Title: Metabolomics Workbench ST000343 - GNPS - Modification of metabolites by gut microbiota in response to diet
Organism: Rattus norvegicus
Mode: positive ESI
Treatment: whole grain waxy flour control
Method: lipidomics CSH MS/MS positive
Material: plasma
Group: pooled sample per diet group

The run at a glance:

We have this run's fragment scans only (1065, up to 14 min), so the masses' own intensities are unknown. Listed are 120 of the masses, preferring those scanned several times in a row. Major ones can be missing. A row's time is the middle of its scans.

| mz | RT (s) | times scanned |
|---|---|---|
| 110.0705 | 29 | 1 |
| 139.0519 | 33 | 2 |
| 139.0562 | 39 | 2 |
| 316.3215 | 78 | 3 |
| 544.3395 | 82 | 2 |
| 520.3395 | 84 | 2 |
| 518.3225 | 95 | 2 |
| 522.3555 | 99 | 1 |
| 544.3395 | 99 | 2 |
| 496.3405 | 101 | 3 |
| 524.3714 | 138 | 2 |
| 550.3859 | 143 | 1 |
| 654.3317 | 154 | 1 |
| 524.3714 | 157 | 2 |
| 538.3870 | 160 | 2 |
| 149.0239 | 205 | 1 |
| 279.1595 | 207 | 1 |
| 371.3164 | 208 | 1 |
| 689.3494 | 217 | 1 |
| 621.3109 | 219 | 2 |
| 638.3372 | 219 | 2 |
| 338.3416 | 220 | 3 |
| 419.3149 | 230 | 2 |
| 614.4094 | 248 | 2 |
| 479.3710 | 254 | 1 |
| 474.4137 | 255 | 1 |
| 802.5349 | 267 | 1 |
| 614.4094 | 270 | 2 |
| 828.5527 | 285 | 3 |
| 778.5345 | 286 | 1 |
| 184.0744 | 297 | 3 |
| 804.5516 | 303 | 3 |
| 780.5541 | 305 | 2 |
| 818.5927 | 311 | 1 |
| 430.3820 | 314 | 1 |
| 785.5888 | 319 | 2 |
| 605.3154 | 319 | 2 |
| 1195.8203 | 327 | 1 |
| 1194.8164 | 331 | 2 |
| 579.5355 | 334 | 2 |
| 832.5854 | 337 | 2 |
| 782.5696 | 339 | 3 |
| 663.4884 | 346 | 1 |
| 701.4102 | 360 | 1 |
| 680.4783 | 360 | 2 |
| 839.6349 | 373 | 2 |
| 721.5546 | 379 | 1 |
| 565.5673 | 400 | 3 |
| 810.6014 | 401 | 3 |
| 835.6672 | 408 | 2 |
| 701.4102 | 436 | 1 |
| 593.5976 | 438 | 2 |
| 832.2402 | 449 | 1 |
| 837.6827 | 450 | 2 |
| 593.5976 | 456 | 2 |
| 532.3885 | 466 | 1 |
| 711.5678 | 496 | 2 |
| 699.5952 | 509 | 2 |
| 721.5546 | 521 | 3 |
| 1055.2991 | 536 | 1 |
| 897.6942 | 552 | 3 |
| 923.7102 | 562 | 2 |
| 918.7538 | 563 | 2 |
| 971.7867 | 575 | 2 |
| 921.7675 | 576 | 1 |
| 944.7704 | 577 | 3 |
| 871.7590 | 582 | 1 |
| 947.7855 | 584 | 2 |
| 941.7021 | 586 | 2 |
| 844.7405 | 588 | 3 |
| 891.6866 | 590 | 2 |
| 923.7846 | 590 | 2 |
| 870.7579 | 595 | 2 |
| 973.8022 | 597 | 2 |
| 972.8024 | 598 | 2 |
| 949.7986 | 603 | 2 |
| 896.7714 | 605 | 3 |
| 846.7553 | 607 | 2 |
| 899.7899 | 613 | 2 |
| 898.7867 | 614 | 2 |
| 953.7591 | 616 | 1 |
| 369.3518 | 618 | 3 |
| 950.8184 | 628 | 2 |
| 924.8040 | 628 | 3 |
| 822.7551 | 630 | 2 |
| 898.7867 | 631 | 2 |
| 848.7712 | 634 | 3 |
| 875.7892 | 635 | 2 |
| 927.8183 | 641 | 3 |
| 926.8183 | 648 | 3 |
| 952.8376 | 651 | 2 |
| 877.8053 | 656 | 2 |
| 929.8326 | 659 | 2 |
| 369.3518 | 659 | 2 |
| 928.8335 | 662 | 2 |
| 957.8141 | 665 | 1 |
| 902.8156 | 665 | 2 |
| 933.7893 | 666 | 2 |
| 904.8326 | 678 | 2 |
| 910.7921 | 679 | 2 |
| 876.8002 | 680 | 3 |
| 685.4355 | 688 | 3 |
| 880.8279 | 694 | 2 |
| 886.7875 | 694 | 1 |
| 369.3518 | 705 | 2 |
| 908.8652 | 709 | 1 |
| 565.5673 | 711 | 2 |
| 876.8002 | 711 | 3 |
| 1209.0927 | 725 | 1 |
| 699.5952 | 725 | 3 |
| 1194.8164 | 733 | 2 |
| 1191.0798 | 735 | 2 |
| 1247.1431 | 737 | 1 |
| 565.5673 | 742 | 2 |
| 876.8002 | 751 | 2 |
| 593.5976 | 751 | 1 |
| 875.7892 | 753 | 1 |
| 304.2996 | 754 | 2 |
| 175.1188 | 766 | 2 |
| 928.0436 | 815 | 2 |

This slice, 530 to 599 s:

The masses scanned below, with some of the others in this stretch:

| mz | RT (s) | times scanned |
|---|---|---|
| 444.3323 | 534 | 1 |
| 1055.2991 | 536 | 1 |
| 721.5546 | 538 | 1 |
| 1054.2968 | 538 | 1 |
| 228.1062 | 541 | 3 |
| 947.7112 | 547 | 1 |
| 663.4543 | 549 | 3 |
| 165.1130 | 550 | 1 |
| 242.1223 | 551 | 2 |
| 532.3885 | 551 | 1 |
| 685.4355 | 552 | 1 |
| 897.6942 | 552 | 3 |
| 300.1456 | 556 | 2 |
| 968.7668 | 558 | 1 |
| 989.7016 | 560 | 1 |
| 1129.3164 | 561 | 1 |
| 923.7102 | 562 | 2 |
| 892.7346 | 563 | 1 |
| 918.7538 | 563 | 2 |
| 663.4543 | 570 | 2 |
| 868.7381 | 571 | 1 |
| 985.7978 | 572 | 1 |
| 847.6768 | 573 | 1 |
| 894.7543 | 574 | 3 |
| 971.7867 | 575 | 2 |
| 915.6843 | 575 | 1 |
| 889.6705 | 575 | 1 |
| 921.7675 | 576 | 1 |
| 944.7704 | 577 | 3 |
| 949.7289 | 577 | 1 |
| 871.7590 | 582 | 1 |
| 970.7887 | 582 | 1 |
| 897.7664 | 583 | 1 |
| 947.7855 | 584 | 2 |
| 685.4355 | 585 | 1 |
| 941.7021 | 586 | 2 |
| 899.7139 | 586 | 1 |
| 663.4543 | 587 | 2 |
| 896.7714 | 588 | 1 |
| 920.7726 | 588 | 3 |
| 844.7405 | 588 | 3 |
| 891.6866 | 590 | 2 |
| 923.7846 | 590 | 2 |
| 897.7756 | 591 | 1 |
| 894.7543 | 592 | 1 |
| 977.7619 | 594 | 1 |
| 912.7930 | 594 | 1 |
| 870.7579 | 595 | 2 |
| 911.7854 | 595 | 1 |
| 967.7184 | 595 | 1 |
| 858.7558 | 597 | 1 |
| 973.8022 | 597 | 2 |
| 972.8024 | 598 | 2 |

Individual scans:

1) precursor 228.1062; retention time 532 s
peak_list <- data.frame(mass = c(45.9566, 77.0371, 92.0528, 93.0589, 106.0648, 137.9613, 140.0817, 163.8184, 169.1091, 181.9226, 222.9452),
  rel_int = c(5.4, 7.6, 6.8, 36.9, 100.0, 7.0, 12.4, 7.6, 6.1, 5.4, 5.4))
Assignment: Best ion formula, uncertain: C11H18NO2S+. A better scan would help confirm this.
Candidates for C11H17NO2S [M+H]+, with the chance of each:
- N-(2-propan-2-ylsulfonylethyl)aniline, CC(C)S(=O)(=O)CCNc1ccccc1: 11%
- not listed: 89%
Peak assignments:
- m/z 92.0528 C3H10NS+ loss of C8H8O2
- m/z 106.0648 C7H8N+ loss of C4H10O2S

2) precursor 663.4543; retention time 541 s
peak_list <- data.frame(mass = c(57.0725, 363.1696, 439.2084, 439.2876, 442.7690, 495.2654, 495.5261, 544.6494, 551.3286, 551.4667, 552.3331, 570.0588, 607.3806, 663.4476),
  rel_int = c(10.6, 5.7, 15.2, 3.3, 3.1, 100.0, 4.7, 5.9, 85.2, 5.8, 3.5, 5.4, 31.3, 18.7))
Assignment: Likely Tris(2,4-di-tert-butylphenyl)phosphate, CC(C)(C)c1ccc(OP(=O)(Oc2ccc(C(C)(C)C)cc2C(C)(C)C)Oc2ccc(C(C)(C)C)cc2C(C)(C)C)c(C(C)(C)C)c1 (C42H63O4P, [M+H]+). Likely class: Organic phosphoric acids and derivatives. A better scan would help confirm this.
Candidates for C42H63O4P [M+H]+, with the chance of each:
- Tris(2,4-di-tert-butylphenyl)phosphate, CC(C)(C)c1ccc(OP(=O)(Oc2ccc(C(C)(C)C)cc2C(C)(C)C)Oc2ccc(C(C)(C)C)cc2C(C)(C)C)c(C(C)(C)C)c1: 87%
- not listed: 13%
Peak assignments:
- m/z 363.1696 C20H28O4P+
- m/z 495.2654 C30H40O4P+ loss of C12H24
- m/z 551.3286 C34H48O4P+ loss of C8H16
- m/z 663.4476 C42H64O4P+ precursor

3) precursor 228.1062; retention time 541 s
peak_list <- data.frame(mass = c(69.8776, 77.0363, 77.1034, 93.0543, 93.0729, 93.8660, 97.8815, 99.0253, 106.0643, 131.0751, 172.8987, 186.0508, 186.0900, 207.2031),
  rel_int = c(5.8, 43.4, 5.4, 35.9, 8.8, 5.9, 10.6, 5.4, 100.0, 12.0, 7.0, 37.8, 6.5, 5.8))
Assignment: Best ion formula, uncertain: C11H18NO2S+. A better scan would help confirm this. Some main peaks are unassigned, so the spectrum may be mixed.

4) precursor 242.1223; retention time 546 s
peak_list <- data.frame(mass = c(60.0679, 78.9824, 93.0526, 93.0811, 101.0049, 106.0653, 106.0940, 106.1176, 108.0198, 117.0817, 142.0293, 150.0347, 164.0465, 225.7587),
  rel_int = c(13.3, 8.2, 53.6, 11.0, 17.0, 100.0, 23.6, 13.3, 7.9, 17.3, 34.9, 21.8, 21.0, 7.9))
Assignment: Best ion formula, uncertain: C12H20NO2S+. A better scan would help confirm this. Some main peaks are unassigned, so the spectrum may be mixed.

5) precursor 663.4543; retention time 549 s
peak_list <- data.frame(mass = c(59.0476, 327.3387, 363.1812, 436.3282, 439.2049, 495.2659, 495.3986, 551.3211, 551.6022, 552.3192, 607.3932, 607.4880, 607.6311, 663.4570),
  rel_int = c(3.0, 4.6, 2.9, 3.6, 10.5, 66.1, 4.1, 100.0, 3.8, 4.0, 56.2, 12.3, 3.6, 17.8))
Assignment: Composition C42H64O4P+; not identified further. A better scan would help confirm this.

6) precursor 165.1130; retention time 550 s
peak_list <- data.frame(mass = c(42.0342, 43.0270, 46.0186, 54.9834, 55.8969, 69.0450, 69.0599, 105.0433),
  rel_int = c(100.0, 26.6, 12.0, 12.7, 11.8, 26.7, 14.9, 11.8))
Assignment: Formula candidates: C8H13N4+, score 0.10. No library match.

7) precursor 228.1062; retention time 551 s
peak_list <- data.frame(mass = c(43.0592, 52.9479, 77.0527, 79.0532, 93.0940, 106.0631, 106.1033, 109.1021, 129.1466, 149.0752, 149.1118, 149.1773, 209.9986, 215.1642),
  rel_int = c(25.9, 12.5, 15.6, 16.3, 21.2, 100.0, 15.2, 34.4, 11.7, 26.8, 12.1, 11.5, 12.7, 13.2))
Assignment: Best ion formula, uncertain: C11H18NO2S+. A better scan would help confirm this. Some main peaks are unassigned, so the spectrum may be mixed.

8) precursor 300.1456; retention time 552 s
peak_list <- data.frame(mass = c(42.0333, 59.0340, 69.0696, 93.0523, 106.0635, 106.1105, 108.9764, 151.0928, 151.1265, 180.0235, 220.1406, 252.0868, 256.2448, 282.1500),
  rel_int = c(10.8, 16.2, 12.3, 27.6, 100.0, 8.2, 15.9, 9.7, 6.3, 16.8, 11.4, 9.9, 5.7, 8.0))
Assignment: Formula: undetermined. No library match.

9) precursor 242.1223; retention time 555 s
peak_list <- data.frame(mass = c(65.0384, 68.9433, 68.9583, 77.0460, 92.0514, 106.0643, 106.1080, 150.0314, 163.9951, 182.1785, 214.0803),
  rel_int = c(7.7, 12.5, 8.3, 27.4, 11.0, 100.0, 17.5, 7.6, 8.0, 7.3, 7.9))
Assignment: Formula: undetermined. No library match.

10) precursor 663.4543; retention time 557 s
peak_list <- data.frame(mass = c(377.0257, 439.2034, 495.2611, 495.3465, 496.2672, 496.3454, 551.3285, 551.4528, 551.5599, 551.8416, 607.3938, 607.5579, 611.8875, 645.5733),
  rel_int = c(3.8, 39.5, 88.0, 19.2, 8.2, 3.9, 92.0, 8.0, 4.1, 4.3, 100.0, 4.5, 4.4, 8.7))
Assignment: Composition C42H64O4P+; not identified further. A better scan would help confirm this.

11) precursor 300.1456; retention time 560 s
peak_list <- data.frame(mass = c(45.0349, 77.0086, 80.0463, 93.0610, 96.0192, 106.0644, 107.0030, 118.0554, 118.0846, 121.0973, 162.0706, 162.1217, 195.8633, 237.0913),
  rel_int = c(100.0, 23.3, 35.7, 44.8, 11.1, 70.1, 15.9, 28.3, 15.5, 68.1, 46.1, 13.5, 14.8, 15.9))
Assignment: Formula: undetermined. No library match.

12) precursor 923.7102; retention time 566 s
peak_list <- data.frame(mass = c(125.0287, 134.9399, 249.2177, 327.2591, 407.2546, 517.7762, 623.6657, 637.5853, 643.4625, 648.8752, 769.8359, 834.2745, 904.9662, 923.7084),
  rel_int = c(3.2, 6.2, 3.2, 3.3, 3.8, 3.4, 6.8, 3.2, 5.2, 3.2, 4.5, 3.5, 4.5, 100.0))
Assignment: Composition C59H96NaO6+; not identified further. Another ion of the same compound would help confirm this.

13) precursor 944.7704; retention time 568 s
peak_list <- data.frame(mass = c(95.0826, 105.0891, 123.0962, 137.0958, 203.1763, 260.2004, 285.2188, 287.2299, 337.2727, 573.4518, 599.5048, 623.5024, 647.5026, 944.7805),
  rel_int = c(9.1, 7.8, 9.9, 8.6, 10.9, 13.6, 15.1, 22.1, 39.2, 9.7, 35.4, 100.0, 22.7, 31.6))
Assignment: Composition C61H102NO6+; not identified further. Likely class: Glycerolipids.
Peak assignments:
- m/z 137.0958 C9H13O+
- m/z 260.2004 C17H26NO+
- m/z 337.2727 C21H37O3+
- m/z 599.5048 C42H65NO+•
- m/z 623.5024 C41H67O4+
- m/z 647.5026 C43H67O4+

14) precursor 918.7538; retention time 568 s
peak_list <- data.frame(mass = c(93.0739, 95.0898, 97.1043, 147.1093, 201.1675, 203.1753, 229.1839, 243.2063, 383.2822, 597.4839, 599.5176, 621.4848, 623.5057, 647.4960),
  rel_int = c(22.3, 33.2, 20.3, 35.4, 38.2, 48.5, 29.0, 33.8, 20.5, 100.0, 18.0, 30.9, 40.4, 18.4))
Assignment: Composition C59H100NO6+; not identified further.

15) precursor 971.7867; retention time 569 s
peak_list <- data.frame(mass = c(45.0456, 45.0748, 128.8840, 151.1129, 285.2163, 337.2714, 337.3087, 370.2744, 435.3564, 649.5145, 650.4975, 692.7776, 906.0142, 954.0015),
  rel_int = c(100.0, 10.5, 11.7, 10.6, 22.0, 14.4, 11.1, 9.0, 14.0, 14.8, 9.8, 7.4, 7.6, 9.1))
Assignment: Best ion formula, uncertain: C63H104NO6+. What was isolated is the M+1 isotope of that ion.

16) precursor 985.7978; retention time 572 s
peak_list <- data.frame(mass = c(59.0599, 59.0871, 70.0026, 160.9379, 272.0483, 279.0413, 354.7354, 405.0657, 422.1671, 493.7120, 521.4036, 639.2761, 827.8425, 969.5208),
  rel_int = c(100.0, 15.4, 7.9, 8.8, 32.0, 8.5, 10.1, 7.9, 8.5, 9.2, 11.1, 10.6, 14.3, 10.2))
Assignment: Composition C63H105N2O6+; not identified further. Another ion of the same compound would help confirm this.
Peak assignments:
- m/z 59.0599 C2H7N2+

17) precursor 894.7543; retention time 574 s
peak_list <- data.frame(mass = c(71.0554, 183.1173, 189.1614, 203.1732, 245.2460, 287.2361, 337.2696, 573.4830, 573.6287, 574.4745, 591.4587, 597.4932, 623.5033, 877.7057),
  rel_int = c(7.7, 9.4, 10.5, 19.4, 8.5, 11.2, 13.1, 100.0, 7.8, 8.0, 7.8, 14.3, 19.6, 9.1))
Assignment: Composition C57H100NO6+; not identified further.

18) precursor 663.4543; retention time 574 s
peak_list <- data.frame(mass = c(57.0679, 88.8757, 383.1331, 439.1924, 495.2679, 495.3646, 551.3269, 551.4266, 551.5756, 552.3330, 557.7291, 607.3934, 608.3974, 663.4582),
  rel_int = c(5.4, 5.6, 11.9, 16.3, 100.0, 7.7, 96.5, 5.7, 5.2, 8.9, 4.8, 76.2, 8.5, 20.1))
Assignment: Composition C42H64O4P+; not identified further. A better scan would help confirm this.

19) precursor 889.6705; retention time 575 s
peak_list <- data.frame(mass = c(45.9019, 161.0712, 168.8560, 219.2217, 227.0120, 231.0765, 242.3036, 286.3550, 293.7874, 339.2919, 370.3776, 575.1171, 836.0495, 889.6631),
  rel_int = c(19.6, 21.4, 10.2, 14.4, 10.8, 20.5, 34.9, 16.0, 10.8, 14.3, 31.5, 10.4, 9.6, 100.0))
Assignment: Composition C55H94KO6+; not identified further. Another ion of the same compound would help confirm this.

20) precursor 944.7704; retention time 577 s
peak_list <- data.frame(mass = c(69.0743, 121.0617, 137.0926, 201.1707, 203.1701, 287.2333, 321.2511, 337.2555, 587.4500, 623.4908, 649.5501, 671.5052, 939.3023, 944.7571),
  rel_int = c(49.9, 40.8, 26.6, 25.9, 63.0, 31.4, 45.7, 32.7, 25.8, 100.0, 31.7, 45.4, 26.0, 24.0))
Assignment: Best ion formula, uncertain: C61H102NO6+.

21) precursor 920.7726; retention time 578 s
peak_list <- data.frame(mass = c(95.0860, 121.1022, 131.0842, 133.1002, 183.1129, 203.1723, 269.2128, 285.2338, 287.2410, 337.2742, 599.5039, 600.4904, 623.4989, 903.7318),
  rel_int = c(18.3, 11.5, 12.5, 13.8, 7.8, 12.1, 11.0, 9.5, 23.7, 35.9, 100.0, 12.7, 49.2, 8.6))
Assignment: Composition C59H102NO6+; not identified further. Likely class: Glycerolipids.
Peak assignments:
- m/z 95.0860 C7H11+
- m/z 131.0842 C10H11+
- m/z 133.1002 C10H13+
- m/z 269.2128 C19H27N+•
- m/z 337.2742 C24H35N+•
- m/z 600.4904 C42H64O2+•

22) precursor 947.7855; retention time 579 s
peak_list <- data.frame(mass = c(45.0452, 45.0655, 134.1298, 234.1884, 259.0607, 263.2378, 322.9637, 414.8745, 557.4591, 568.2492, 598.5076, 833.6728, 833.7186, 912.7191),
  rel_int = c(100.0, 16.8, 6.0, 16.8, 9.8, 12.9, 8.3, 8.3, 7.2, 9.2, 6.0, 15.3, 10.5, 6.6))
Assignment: Best ion formula, uncertain: C61H104NO6+. What was isolated is the M+1 isotope of that ion.

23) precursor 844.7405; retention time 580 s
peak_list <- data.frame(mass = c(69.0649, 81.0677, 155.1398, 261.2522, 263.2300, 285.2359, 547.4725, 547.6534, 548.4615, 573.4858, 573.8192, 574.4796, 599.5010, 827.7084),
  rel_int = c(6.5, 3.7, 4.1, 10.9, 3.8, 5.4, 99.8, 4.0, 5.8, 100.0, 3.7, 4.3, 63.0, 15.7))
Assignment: [M+NH4]+ of TG 50:4, C53H94O6 (rule-based lipid annotation). Only the total of carbons and double bonds is known.
Peak assignments:
- m/z 547.4725 C35H63O4+
- m/z 573.4858 C37H65O4+
- m/z 574.4796 C36H64NO4+
- m/z 599.5010 C39H67O4+
- m/z 827.7084 C53H95O6+ loss of NH3

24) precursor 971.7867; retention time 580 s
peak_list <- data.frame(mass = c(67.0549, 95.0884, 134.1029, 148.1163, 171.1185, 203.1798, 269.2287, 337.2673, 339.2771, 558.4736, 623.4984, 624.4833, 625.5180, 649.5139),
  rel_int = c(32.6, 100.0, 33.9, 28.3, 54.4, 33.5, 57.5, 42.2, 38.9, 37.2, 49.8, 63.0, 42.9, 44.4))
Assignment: Best ion formula, uncertain: C63H104NO6+. What was isolated is the M+1 isotope of that ion.

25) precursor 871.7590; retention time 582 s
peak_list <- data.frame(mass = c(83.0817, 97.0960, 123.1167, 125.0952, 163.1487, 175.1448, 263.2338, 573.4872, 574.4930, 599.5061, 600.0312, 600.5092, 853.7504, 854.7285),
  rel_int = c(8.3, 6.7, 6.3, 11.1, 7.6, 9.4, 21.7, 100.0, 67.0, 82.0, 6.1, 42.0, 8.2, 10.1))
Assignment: Best ion formula, uncertain: C55H100NO6+.

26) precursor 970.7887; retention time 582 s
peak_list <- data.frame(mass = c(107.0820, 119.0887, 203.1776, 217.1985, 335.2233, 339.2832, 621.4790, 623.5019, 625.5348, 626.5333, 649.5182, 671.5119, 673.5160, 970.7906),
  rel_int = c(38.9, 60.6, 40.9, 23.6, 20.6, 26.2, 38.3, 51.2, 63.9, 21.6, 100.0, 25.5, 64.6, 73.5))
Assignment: Precursor ion composition C63H104NO6+; no structure assigned.
Peak assignments:
- m/z 335.2233 C23H29NO+•
- m/z 623.5019 C41H67O4+
- m/z 625.5348 C45H69O+
- m/z 626.5333 C37H72NO6+
- m/z 649.5182 C43H69O4+
- m/z 671.5119 C41H69NO6+•
- m/z 673.5160 C45H69O4+
- m/z 970.7906 C63H104NO6+ precursor

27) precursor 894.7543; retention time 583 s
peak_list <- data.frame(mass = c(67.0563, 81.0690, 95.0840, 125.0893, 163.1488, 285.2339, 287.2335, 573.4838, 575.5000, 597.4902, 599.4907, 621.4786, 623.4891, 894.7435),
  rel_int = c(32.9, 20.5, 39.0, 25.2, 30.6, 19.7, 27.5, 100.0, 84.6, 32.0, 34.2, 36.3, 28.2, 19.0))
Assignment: Composition C57H100NO6+; not identified further.

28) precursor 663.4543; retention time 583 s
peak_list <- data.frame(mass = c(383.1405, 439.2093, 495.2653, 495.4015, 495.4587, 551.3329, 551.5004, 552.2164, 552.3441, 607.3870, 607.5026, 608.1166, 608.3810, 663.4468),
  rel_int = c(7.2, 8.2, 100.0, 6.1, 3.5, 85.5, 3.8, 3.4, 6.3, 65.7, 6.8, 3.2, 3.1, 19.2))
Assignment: Likely Tris(2,4-di-tert-butylphenyl)phosphate, CC(C)(C)c1ccc(OP(=O)(Oc2ccc(C(C)(C)C)cc2C(C)(C)C)Oc2ccc(C(C)(C)C)cc2C(C)(C)C)c(C(C)(C)C)c1 (C42H63O4P, [M+H]+). A better scan would help confirm this.
Candidates for C42H63O4P [M+H]+, with the chance of each:
- Tris(2,4-di-tert-butylphenyl)phosphate, CC(C)(C)c1ccc(OP(=O)(Oc2ccc(C(C)(C)C)cc2C(C)(C)C)Oc2ccc(C(C)(C)C)cc2C(C)(C)C)c(C(C)(C)C)c1: 74%
- tris(3,5-ditert-butylphenyl) phosphate, CC(C)(C)c1cc(OP(=O)(Oc2cc(C(C)(C)C)cc(C(C)(C)C)c2)Oc2cc(C(C)(C)C)cc(C(C)(C)C)c2)cc(C(C)(C)C)c1: 4%
- not listed: 22%
Peak assignments:
- m/z 383.1405 C22H24O4P+
- m/z 495.2653 C30H40O4P+ loss of C12H24
- m/z 607.3870 C38H56O4P+ loss of C4H8
- m/z 663.4468 C42H64O4P+ precursor

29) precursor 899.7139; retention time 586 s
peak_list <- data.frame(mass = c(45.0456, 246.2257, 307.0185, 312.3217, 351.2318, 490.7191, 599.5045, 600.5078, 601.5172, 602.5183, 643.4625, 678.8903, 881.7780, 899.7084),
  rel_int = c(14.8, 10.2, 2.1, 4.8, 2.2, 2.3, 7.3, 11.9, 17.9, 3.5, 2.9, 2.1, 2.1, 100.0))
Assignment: Best ion formula, uncertain: C57H96NaO6+. Another ion of the same compound would help confirm this.

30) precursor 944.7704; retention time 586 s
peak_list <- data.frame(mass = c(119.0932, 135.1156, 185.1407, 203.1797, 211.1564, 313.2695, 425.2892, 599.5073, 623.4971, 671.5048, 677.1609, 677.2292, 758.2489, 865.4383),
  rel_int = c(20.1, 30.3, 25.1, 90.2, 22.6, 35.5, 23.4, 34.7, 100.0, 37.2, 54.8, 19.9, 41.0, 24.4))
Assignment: Composition C61H102NO6+; not identified further.

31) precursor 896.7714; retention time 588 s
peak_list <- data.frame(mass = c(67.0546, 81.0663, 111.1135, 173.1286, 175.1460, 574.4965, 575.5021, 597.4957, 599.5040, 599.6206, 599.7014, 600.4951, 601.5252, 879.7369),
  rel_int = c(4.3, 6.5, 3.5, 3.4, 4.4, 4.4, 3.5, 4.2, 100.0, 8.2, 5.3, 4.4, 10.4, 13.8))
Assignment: Lipid: TG 54:6 (C57H98O6, [M+NH4]+).
Peak assignments:
- m/z 67.0546 C5H7+
- m/z 599.5040 C39H67O4+
- m/z 600.4951 C38H66NO4+

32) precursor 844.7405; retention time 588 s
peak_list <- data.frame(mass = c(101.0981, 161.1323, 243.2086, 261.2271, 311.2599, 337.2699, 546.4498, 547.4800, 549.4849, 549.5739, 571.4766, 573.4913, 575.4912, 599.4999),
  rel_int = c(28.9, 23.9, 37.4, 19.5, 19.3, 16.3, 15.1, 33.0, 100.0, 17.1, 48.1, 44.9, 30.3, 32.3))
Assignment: Composition C53H98NO6+; not identified further. Likely class: Glycerolipids.
Peak assignments:
- m/z 161.1323 C12H17+
- m/z 311.2599 C22H33N+•
- m/z 546.4498 C34H60NO4+
- m/z 549.4849 C35H65O4+
- m/z 575.4912 C36H65NO4+•
- m/z 599.4999 C39H67O4+

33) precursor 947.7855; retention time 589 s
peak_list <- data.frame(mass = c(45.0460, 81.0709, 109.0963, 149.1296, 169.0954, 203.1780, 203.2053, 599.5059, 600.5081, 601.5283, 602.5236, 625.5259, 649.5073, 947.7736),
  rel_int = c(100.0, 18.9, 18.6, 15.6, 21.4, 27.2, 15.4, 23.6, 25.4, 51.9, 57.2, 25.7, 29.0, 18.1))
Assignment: Best ion formula, uncertain: C61H104NO6+. What was isolated is the M+1 isotope of that ion.

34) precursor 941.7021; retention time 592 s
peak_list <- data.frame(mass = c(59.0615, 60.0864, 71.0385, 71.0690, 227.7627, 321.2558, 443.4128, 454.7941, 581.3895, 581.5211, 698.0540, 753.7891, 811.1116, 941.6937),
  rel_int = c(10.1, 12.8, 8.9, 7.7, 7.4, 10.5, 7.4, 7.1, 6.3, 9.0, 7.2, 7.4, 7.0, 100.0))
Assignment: Best ion formula, uncertain: C59H98KO6+. Another ion of the same compound would help confirm this.

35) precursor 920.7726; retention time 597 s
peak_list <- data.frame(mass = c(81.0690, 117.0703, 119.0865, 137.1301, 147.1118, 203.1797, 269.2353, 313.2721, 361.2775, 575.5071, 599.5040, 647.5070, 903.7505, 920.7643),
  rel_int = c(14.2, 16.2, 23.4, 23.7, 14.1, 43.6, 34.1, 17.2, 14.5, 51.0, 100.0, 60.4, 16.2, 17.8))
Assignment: Composition C59H102NO6+; not identified further.

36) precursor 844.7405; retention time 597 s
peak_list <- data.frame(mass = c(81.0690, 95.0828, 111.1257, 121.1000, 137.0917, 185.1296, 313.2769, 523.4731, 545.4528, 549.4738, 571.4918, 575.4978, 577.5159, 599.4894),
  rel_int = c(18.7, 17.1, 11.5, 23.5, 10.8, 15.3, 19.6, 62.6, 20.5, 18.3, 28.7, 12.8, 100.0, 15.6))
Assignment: Composition C53H98NO6+; not identified further. Likely class: Glycerolipids.
Peak assignments:
- m/z 81.0690 C6H9+
- m/z 121.1000 C9H13+
- m/z 523.4731 C36H61NO+•
- m/z 545.4528 C35H61O4+
- m/z 549.4738 C34H63NO4+•
- m/z 571.4918 C34H67O6+
- m/z 577.5159 C37H69O4+
- m/z 599.4894 C38H65NO4+•

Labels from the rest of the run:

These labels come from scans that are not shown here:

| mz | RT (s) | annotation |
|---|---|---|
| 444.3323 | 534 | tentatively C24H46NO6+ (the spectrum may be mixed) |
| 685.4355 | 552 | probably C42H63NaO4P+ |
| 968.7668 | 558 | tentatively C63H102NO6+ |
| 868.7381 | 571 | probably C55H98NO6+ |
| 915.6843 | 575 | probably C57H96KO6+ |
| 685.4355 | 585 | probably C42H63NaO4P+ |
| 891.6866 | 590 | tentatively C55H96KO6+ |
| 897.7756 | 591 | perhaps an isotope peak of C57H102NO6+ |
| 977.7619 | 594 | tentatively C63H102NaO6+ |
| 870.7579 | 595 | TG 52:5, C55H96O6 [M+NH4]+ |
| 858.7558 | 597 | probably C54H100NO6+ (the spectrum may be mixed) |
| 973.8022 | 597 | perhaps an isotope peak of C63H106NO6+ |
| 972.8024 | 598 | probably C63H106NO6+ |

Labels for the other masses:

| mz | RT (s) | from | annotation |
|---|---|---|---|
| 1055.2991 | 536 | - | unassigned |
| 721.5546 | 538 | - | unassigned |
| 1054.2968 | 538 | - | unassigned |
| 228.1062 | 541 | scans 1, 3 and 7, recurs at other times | tentatively C11H18NO2S+ (perhaps background, or a peak's tail) |
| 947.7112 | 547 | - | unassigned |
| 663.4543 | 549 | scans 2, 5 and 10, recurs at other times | likely Tris(2,4-di-tert-butylphenyl)phosphate, C42H63O4P [M+H]+, usually a lab contaminant (perhaps background, or a peak's tail) |
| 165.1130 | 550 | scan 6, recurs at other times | unassigned (perhaps background, or a peak's tail) |
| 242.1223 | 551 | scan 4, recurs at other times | tentatively C12H20NO2S+ (the spectrum may be mixed) (perhaps background, or a peak's tail) |
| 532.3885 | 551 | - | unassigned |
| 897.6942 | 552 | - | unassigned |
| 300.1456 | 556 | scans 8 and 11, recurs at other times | unassigned (perhaps background, or a peak's tail) |
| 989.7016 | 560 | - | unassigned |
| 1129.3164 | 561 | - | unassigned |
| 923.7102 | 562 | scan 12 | probably C59H96NaO6+ |
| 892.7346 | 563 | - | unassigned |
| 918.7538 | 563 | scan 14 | probably C59H100NO6+ |
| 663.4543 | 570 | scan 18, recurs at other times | probably C42H64O4P+ (perhaps background, or a peak's tail) |
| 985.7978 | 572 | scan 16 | probably C63H105N2O6+ |
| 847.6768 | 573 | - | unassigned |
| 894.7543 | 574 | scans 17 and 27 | probably C57H100NO6+ |
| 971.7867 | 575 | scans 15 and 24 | perhaps an isotope peak of C63H104NO6+ |
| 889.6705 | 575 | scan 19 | probably C55H94KO6+ |
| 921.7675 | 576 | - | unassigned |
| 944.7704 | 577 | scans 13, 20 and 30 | C61H102NO6+ |
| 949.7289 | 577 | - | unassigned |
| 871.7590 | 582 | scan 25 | perhaps an isotope peak of C55H100NO6+ |
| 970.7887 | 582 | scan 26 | C63H104NO6+ |
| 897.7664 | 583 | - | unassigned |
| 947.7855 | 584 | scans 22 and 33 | perhaps an isotope peak of C61H104NO6+ |
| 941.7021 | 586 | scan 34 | tentatively C59H98KO6+ |
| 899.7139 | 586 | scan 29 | tentatively C57H96NaO6+ |
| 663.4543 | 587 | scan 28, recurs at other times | likely Tris(2,4-di-tert-butylphenyl)phosphate, C42H63O4P [M+H]+, usually a lab contaminant (perhaps background, or a peak's tail) |
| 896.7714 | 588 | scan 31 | TG 54:6, C57H98O6 [M+NH4]+ |
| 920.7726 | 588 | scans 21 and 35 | C59H102NO6+ |
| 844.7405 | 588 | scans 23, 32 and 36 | TG 50:4, C53H94O6 [M+NH4]+ |
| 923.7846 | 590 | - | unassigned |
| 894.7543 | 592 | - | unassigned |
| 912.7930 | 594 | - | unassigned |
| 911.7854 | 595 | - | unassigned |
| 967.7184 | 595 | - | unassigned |